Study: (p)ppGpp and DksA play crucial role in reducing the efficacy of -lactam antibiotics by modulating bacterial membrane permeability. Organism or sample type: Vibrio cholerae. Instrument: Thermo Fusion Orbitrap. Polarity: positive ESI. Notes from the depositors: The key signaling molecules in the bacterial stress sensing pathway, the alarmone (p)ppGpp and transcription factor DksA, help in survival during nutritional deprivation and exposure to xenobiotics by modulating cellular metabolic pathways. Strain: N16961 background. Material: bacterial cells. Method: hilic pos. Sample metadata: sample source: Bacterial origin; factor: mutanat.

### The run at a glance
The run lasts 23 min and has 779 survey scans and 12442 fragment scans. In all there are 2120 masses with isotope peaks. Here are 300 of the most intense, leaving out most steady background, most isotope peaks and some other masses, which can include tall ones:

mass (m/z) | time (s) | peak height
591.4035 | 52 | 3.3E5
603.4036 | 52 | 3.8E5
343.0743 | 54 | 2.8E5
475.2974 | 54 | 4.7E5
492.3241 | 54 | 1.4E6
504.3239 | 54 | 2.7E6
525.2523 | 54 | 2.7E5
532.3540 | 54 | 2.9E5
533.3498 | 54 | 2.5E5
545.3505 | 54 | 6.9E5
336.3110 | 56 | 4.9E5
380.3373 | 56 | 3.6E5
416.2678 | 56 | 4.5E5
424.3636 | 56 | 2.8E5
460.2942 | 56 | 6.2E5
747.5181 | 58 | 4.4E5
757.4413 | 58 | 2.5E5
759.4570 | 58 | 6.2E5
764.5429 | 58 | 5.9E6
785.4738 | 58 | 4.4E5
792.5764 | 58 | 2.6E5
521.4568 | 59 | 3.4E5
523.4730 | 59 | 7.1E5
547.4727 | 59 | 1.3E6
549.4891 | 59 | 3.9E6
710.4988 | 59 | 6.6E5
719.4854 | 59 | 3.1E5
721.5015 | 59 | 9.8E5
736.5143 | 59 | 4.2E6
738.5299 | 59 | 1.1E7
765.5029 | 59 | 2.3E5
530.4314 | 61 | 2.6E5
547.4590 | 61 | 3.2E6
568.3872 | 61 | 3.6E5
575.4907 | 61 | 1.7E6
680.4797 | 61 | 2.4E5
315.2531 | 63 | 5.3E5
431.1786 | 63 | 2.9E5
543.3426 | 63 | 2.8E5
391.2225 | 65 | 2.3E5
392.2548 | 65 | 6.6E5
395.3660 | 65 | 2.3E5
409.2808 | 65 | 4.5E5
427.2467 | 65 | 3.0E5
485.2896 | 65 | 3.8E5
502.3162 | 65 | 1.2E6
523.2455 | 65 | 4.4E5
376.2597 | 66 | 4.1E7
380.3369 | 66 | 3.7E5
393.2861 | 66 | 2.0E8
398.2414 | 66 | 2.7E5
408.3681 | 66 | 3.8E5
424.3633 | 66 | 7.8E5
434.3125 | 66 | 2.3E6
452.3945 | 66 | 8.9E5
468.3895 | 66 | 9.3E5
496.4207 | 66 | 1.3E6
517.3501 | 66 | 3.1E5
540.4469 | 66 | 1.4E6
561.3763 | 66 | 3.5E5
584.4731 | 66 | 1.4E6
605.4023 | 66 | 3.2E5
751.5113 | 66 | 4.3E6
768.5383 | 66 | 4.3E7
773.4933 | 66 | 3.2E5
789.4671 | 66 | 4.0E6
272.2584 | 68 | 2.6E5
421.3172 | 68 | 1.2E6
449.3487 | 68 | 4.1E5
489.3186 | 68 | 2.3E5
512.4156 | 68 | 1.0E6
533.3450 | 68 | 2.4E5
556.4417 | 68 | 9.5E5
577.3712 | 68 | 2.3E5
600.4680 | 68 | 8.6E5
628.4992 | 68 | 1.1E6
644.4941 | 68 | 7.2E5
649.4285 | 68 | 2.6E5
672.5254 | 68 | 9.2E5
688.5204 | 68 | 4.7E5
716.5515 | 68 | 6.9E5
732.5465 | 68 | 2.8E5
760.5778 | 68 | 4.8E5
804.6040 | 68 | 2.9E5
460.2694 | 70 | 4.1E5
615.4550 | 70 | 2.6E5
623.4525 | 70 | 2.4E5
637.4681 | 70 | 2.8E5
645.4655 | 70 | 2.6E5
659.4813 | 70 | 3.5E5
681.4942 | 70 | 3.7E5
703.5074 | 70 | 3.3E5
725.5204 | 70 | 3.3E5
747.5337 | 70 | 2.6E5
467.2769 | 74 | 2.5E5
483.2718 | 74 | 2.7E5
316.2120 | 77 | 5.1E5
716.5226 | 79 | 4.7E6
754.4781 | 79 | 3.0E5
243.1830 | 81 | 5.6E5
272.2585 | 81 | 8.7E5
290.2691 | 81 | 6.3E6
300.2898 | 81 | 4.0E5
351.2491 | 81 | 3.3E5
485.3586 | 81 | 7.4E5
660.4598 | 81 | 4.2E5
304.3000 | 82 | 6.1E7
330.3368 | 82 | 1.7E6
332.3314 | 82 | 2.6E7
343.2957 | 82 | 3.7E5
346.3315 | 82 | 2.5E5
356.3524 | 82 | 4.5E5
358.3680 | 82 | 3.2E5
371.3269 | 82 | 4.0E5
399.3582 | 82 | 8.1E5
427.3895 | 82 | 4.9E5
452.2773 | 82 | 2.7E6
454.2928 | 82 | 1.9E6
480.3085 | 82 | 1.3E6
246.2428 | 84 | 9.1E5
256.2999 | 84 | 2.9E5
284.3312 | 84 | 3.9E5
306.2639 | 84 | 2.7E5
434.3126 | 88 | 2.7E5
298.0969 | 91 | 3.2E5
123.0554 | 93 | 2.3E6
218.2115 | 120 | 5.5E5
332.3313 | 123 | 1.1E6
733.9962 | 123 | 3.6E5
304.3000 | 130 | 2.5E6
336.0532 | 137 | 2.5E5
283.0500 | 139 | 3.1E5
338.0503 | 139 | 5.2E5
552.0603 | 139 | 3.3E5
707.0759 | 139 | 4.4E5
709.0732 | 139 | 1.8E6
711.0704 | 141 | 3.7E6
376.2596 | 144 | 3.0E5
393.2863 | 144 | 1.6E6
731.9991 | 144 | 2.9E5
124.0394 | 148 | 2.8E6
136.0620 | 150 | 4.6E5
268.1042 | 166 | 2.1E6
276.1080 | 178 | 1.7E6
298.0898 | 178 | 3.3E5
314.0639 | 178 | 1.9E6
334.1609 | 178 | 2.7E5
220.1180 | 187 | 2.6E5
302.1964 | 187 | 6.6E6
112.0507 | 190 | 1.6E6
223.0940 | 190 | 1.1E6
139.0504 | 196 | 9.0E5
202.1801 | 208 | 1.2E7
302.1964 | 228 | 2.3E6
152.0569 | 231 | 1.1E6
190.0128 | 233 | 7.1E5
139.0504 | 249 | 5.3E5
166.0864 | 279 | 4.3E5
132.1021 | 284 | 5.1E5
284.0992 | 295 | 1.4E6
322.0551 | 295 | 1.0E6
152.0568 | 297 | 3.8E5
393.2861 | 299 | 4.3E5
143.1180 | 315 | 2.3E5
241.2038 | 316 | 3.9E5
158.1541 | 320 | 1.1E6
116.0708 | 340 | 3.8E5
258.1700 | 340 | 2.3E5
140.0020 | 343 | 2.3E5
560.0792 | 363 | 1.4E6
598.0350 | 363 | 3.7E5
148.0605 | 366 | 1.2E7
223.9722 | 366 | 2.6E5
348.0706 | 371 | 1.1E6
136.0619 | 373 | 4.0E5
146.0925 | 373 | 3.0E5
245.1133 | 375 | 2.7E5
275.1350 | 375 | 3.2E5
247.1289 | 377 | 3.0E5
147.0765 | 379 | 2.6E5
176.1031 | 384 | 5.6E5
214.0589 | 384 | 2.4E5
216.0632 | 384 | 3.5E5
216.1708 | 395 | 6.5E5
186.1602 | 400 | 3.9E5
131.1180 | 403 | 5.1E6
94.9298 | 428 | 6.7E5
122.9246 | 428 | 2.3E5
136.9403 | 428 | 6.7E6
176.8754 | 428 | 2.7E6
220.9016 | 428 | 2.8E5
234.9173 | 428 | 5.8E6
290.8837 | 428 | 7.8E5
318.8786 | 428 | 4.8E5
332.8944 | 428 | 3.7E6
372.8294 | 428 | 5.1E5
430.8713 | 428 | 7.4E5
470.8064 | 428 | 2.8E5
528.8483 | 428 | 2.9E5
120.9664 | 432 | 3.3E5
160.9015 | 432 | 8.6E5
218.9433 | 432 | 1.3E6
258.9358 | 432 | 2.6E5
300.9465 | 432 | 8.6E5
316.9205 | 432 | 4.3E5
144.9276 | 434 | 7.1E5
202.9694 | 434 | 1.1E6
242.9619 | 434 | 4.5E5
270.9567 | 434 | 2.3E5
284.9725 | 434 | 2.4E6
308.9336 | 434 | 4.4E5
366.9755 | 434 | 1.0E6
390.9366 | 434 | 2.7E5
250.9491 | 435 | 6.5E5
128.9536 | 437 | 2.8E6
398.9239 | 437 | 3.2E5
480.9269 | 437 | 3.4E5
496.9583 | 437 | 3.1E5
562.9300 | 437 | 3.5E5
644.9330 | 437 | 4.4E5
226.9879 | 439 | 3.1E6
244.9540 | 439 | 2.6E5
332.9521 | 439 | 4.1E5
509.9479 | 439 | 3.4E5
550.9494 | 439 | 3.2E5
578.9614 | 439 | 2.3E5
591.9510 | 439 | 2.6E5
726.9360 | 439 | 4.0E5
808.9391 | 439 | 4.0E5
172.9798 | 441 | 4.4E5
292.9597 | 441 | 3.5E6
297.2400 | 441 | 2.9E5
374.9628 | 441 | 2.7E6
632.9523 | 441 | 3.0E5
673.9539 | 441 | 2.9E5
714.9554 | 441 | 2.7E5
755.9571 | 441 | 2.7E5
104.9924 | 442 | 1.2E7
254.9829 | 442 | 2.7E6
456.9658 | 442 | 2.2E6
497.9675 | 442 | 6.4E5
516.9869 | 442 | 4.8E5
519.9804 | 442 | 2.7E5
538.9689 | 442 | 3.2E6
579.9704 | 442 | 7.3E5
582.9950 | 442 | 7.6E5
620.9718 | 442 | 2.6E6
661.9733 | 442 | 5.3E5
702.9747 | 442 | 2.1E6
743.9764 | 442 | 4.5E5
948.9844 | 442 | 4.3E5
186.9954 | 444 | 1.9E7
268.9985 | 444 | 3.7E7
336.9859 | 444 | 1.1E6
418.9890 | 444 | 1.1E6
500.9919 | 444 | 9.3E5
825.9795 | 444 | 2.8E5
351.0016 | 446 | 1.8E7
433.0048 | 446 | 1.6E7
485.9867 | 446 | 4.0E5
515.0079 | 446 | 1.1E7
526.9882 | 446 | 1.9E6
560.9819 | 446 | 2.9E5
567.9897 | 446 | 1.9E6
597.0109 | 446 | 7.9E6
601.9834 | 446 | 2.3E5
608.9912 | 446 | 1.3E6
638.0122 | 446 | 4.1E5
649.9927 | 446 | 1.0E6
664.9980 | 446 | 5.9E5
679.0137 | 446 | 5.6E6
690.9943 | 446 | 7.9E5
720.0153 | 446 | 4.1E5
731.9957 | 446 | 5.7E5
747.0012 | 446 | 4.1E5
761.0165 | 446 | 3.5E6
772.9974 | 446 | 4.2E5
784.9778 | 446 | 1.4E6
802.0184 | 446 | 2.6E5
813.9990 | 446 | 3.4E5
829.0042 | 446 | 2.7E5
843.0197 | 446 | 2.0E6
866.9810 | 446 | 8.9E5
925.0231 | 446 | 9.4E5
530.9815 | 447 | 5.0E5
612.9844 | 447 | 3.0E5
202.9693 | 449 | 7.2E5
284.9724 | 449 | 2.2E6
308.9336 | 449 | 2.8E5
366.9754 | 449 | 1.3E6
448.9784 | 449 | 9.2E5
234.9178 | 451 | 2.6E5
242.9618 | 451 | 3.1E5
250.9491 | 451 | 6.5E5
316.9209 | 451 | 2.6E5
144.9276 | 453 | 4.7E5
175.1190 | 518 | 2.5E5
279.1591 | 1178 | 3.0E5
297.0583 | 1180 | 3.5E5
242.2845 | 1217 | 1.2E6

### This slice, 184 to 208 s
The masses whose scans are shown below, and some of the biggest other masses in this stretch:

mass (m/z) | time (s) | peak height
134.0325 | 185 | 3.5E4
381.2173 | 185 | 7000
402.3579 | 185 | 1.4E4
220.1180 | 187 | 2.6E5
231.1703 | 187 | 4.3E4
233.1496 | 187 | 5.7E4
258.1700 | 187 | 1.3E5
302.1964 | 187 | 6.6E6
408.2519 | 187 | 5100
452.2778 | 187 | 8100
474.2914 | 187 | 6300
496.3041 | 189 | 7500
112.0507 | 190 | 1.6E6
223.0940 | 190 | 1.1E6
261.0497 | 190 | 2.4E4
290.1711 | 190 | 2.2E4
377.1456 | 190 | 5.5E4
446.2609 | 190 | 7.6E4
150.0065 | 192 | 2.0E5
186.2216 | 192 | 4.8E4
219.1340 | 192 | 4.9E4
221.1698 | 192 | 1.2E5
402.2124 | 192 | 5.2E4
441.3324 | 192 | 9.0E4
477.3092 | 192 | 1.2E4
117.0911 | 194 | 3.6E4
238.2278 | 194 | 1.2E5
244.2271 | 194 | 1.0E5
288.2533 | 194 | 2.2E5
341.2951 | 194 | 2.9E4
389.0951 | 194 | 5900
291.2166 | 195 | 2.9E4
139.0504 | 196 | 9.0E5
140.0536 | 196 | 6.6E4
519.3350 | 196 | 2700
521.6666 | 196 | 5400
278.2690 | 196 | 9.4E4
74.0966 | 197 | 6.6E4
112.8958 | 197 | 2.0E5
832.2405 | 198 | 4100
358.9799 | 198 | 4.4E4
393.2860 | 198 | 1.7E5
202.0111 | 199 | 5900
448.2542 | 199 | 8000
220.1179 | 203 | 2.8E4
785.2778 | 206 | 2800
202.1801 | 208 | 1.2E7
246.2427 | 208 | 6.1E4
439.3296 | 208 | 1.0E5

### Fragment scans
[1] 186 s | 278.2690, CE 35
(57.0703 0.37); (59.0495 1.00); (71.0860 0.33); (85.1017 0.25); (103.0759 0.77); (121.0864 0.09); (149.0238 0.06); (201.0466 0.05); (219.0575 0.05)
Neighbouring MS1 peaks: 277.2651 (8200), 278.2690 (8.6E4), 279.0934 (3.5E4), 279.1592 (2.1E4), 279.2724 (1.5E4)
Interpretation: [M+NH4]+ of C15H32O3; a weak lead is 1-[2-(2-methoxyethoxy)ethoxy]decane, CCCCCCCCCCOCCOCCOC or something close to it. Likely class: Organooxygen compounds.
Assigned peaks:
m/z 121.0864 C5H13O3+
m/z 103.0759 C5H11O2+
m/z 85.1017 C6H13+
m/z 71.0860 C5H11+
m/z 59.0495 C3H7O+
m/z 57.0703 C4H9+

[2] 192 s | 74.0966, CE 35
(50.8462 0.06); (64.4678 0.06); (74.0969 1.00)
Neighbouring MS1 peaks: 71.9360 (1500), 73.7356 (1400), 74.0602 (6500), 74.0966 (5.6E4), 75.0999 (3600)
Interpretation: Tentative composition C4H12N+. A better scan would help confirm this.

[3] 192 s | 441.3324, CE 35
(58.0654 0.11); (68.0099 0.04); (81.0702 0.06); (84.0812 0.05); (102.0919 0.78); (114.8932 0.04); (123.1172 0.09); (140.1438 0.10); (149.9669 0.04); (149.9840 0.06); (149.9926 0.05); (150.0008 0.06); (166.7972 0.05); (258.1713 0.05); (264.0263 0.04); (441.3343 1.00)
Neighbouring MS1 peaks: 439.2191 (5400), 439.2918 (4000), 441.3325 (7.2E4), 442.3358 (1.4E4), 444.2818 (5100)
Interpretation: Likely formula C24H44N2O5 ([M+H]+, ion C24H45N2O5+).
Possible structures for C24H44N2O5 [M+H]+ (probability):
CC1(C)CC(OC(=O)CCC(=O)OC2CC(C)(C)N(CCO)C(C)(C)C2)CC(C)(C)N1 (in silico): 0.16
not listed: 0.84
Assigned peaks:
m/z 441.3343 C24H45N2O5+ precursor
m/z 258.1713 C13H24NO4+
m/z 140.1438 C9H18N+
m/z 123.1172 C9H15+
m/z 102.0919 C5H12NO+
m/z 84.0812 C5H10N+
m/z 81.0702 C6H9+
m/z 58.0654 C3H8N+

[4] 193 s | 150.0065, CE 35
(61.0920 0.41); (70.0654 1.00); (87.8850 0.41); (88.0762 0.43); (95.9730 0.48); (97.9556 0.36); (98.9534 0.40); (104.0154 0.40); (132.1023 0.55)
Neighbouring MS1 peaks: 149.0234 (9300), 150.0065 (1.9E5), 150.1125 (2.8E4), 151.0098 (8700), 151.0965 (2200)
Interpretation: Ion formula C4H5KN3O+; adduct and structure open. This ion alone may not settle the call. Some main peaks are unassigned, so the spectrum may be mixed.

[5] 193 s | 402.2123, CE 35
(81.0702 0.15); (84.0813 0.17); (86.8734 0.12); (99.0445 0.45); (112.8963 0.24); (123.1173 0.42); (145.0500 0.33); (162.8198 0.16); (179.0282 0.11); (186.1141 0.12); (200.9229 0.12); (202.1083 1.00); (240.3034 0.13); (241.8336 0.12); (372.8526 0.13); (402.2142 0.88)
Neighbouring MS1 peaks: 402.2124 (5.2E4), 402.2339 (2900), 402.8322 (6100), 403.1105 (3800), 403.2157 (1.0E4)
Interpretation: Likely formula C19H31NO8 ([M+H]+, ion C19H32NO8+).
Possible structures for C19H31NO8 [M+H]+ (probability):
CC1(C)CC(OC(=O)CCC(=O)O)CC(C)(C)N1CCOC(=O)CCC(=O)O (in silico): 0.21
not listed: 0.79
Assigned peaks:
m/z 402.2142 C19H32NO8+ precursor
m/z 202.1083 C9H16NO4+
m/z 186.1141 C9H16NO3+
m/z 145.0500 C6H9O4+
m/z 123.1173 C9H15+
m/z 99.0445 C5H7O2+
m/z 84.0813 C5H10N+
m/z 81.0702 C6H9+

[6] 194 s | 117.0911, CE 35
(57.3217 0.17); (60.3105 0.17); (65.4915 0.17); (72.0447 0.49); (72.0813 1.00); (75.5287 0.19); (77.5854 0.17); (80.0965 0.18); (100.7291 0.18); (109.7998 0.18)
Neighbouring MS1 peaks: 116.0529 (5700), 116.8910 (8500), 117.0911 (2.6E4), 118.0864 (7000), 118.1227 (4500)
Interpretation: Ion formula C6H13O2+; adduct and structure open. Possibly formed in the source. Some main peaks are unassigned, so the spectrum may be mixed.

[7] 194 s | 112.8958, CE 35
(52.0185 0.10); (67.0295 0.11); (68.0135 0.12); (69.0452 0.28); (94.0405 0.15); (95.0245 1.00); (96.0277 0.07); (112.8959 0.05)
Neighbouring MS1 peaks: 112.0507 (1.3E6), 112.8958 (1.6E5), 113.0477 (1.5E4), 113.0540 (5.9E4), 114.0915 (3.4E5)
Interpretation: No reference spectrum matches. No formula scored well.

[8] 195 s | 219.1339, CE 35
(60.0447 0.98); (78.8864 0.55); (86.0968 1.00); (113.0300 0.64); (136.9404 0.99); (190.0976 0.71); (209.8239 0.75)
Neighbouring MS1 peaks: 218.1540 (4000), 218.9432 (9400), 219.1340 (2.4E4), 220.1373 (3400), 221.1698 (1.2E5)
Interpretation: Tentative composition C9H19N2O4+. Some main peaks are unassigned, so the spectrum may be mixed.

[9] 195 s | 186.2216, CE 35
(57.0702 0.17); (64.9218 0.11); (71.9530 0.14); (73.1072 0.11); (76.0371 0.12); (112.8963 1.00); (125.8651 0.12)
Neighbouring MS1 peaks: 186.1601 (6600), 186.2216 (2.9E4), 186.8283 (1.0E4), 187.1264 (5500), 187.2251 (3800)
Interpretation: Tentative composition C12H28N+. Some main peaks are unassigned, so the spectrum may be mixed.

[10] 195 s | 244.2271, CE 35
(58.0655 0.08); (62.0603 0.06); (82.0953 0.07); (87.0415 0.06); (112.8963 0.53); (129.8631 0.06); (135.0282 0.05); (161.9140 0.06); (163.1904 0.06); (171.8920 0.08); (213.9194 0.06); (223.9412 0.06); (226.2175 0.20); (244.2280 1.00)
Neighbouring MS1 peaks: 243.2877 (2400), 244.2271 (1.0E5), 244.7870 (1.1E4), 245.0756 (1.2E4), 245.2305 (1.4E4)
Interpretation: Ion formula C14H30NO2+; adduct and structure open. A better scan would help confirm this.

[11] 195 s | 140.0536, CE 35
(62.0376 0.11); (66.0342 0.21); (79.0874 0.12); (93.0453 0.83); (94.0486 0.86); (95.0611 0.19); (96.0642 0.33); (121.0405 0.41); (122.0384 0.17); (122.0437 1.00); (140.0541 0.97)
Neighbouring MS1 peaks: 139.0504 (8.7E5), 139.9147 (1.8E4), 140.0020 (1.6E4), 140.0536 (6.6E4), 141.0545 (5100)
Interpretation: Ion formula C6H7N2O2+; adduct and structure open. What was isolated is the M+1 isotope of that ion.

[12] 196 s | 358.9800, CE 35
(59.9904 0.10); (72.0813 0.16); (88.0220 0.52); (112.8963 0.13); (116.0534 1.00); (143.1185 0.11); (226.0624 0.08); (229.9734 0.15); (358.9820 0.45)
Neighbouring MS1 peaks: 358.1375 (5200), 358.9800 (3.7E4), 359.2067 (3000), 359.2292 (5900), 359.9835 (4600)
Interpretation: Likely aluminium adduct ion: AlC15H8O7S+.

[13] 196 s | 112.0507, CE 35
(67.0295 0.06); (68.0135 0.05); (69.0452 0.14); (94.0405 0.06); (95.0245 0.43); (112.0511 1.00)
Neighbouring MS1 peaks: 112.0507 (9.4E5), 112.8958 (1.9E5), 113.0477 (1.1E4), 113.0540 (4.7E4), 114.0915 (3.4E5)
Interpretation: Appears at about the same time as scan 4, and the two masses fit one molecule, C4H5N3O, as [M+K]+ there and [M+H]+ here. Neutral formula C4H5N3O ([M+H]+); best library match Cytosine, SMILES N=c1ccnc(O)[nH]1.
Assigned peaks:
m/z 112.0511 C4H6N3O+ precursor
m/z 95.0245 C4H3N2O+ (NH3 lost)
m/z 94.0405 C4H4N3+ (H2O lost)
m/z 69.0452 C3H5N2+ (HNCO lost)
m/z 68.0135 C3H2NO+ (CH4N2 lost)
m/z 67.0295 C3H3N2+ (CH3NO lost)

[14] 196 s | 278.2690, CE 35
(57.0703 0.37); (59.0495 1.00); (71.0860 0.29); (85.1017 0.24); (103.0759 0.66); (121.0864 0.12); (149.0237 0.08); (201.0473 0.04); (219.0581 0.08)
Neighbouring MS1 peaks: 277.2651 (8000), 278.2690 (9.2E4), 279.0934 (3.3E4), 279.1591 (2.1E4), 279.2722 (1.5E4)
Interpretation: [M+NH4]+ of C15H32O3; a weak lead is 1-[2-(2-methoxyethoxy)ethoxy]decane, CCCCCCCCCCOCCOCCOC or something close to it. Likely class: Organooxygen compounds.
Assigned peaks:
m/z 121.0864 C5H13O3+
m/z 103.0759 C5H11O2+
m/z 85.1017 C6H13+
m/z 71.0860 C5H11+
m/z 59.0495 C3H7O+
m/z 57.0703 C4H9+

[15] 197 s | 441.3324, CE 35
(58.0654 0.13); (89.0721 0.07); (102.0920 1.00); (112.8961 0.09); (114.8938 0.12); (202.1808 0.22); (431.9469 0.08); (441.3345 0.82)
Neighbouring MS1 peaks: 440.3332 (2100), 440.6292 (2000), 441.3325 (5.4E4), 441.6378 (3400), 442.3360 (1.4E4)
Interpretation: Likely formula C24H44N2O5 ([M+H]+, ion C24H45N2O5+). A better scan would help confirm this.
Possible structures for C24H44N2O5 [M+H]+ (probability):
CC1(C)CC(OC(=O)CCC(=O)OC2CC(C)(C)N(CCO)C(C)(C)C2)CC(C)(C)N1 (in silico): 0.13
not listed: 0.87
Assigned peaks:
m/z 441.3345 C24H45N2O5+ precursor
m/z 202.1808 C11H24NO2+
m/z 102.0920 C5H12NO+
m/z 89.0721 C3H9N2O+
m/z 58.0654 C3H8N+

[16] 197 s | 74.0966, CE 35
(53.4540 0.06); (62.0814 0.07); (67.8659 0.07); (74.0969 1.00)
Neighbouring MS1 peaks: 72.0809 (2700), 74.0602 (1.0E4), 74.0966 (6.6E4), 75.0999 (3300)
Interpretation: Tentative composition C4H12N+. A better scan would help confirm this.

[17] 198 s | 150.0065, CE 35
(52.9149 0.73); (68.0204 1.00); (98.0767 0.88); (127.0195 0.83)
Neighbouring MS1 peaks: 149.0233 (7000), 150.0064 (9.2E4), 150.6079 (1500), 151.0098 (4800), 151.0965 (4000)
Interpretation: Appears at about the same time as scan 13, and the two masses fit one molecule, C4H5N3O, as [M+H]+ there and [M+K]+ here. The ion is then C4H5KN3O+.

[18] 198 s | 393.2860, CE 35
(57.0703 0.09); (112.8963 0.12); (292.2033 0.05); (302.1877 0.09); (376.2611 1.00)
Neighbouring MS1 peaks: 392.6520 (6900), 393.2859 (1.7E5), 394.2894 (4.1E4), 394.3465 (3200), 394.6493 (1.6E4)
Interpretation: [M+NH4]+ of C21H33N3O3; a weak lead is CC(C)(C)C(=O)Nc1cc(NC(=O)C(C)(C)C)cc(NC(=O)C(C)(C)C)c1 or something close to it.
Possible structures for C21H33N3O3 [M+NH4]+ (probability):
CC(C)(C)C(=O)Nc1cc(NC(=O)C(C)(C)C)cc(NC(=O)C(C)(C)C)c1: 0.36
not listed: 0.64
Assigned peaks:
m/z 376.2611 C21H34N3O3+ (NH3 lost)
m/z 292.2033 C16H26N3O2+
m/z 57.0703 C4H9+

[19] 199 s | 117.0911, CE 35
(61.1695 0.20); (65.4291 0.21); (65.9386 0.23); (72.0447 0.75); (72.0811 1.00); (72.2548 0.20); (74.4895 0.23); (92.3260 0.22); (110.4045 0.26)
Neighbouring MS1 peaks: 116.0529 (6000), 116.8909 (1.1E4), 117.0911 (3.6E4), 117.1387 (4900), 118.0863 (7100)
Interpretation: Ion formula C6H13O2+; adduct and structure open. Possibly formed in the source. Some main peaks are unassigned, so the spectrum may be mixed.

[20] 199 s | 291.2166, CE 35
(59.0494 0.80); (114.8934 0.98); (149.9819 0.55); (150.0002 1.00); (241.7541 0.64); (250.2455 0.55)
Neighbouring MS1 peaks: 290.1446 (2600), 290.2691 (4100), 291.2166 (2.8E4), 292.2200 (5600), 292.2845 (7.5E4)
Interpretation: Tentative composition C15H31O5+. A better scan would help confirm this. Some main peaks are unassigned, so the spectrum may be mixed.

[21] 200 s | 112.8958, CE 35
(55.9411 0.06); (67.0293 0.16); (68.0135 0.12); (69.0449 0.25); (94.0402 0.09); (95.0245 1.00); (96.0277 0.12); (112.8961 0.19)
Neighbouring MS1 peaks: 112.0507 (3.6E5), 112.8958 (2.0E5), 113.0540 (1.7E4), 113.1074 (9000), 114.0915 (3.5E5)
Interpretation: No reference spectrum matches. No formula scored well.

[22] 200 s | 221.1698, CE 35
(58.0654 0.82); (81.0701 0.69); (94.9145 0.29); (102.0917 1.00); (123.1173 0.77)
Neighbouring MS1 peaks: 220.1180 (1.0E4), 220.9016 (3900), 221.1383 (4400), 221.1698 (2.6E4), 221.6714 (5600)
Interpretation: Likely multiply charged ion. This ion alone may not settle the call.

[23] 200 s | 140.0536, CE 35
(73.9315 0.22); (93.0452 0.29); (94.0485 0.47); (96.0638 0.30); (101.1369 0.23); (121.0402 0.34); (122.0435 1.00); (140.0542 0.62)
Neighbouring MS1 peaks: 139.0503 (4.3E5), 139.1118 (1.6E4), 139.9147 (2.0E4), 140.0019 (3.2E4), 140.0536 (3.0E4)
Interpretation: Ion formula C6H7N2O2+; adduct and structure open. What was isolated is the M+1 isotope of that ion. The spectrum may be mixed.

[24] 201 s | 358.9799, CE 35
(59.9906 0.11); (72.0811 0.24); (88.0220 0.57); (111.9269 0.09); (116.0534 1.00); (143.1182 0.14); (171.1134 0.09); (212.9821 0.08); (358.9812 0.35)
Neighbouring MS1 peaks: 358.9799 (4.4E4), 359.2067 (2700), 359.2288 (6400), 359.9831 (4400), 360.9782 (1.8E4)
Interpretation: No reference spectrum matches. No formula scored well.

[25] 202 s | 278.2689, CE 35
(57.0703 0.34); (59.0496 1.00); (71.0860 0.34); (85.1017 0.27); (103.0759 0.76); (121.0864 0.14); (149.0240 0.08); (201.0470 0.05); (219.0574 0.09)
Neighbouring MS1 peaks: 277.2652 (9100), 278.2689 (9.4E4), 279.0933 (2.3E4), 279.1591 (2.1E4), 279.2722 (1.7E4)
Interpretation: [M+NH4]+ of C15H32O3; a weak lead is 1-[2-(2-methoxyethoxy)ethoxy]decane, CCCCCCCCCCOCCOCCOC or something close to it. Likely class: Organooxygen compounds.
Assigned peaks:
m/z 121.0864 C5H13O3+
m/z 103.0759 C5H11O2+
m/z 85.1017 C6H13+
m/z 71.0860 C5H11+
m/z 59.0496 C3H7O+
m/z 57.0703 C4H9+

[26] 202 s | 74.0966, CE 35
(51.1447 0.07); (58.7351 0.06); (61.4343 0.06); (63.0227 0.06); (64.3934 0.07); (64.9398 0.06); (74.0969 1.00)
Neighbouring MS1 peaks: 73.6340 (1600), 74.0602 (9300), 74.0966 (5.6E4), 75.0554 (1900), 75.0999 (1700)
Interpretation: Ion formula C4H12N+; adduct and structure open. A better scan would help confirm this.

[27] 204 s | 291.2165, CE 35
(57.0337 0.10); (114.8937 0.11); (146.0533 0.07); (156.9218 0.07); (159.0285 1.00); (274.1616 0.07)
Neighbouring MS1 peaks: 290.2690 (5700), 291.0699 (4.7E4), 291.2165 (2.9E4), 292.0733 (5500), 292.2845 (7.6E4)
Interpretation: Tentative composition C15H31O5+. A better scan would help confirm this. The spectrum may be mixed.

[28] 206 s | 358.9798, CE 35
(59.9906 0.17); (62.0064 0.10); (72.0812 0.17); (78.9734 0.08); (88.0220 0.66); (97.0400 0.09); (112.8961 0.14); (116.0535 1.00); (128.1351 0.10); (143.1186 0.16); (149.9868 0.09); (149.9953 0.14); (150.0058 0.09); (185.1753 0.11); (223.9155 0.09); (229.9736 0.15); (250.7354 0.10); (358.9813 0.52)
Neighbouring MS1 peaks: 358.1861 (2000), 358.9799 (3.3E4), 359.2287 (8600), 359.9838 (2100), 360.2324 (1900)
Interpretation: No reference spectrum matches. No formula scored well.

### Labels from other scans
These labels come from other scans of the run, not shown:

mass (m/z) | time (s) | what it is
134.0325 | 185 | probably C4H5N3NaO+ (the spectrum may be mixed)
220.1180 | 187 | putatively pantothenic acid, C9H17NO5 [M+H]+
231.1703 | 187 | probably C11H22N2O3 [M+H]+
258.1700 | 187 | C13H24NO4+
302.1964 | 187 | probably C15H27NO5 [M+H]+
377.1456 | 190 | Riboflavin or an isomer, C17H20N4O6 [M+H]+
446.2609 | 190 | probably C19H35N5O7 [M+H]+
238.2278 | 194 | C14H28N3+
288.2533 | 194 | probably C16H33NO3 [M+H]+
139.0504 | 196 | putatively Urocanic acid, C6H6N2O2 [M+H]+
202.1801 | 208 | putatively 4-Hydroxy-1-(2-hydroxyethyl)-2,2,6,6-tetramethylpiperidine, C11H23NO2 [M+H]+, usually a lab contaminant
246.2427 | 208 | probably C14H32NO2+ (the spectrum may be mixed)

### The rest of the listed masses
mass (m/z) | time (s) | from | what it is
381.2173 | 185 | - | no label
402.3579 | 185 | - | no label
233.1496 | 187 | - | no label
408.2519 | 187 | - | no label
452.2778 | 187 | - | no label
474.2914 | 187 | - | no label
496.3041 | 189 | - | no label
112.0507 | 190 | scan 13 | putatively Cytosine, C4H5N3O [M+H]+
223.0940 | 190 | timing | probably [2M+H]+ of the molecule that gives 112.0507 (putatively Cytosine)
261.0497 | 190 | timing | probably [2M+K]+ of the molecule that gives 112.0507 (putatively Cytosine)
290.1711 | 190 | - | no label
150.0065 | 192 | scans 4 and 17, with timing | probably [M+K]+ of the molecule that gives 112.0507 (putatively Cytosine)
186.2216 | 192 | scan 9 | tentatively C12H28N+ (the spectrum may be mixed)
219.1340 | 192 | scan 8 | tentatively C9H19N2O4+ (the spectrum may be mixed)
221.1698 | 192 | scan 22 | probably a multiply charged ion
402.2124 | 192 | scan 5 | probably C19H31NO8 [M+H]+
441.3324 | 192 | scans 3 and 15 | probably C24H44N2O5 [M+H]+
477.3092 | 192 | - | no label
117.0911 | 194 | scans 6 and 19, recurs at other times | probably C6H13O2+ (the spectrum may be mixed) (perhaps background, or a peak's tail)
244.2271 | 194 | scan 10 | probably C14H30NO2+
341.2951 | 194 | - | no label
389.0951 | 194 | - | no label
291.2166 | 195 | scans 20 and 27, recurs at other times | tentatively C15H31O5+ (the spectrum may be mixed) (perhaps background, or a peak's tail)
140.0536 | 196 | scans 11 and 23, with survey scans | probably an isotope peak of 139.0504
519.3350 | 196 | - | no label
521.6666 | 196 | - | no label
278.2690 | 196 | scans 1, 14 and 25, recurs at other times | tentatively 1-[2-(2-methoxyethoxy)ethoxy]decane or an isomer, C15H32O3 [M+NH4]+, usually a lab contaminant (perhaps background, or a peak's tail)
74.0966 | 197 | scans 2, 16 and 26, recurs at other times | tentatively C4H12N+ (perhaps background, or a peak's tail)
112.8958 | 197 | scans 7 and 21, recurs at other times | no label (perhaps background, or a peak's tail)
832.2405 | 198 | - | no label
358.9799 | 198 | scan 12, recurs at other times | probably an aluminium adduct ion (perhaps background, or a peak's tail)
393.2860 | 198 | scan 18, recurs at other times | tentatively CC(C)(C)C(=O)Nc1cc(NC(=O)C(C)(C)C)cc(NC(=O)C(C)(C)C)c1 or an isomer, C21H33N3O3 [M+NH4]+, usually a lab contaminant (perhaps background, or a peak's tail)
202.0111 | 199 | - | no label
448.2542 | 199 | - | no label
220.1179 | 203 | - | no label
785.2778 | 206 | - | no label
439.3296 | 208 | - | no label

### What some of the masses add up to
- At 190 s, 4 masses probably come from one molecule, putatively Cytosine (C4H5N3O): 112.0507 [M+H]+, 150.0065 [M+K]+, 223.0940 [2M+H]+ and 261.0497 [2M+K]+.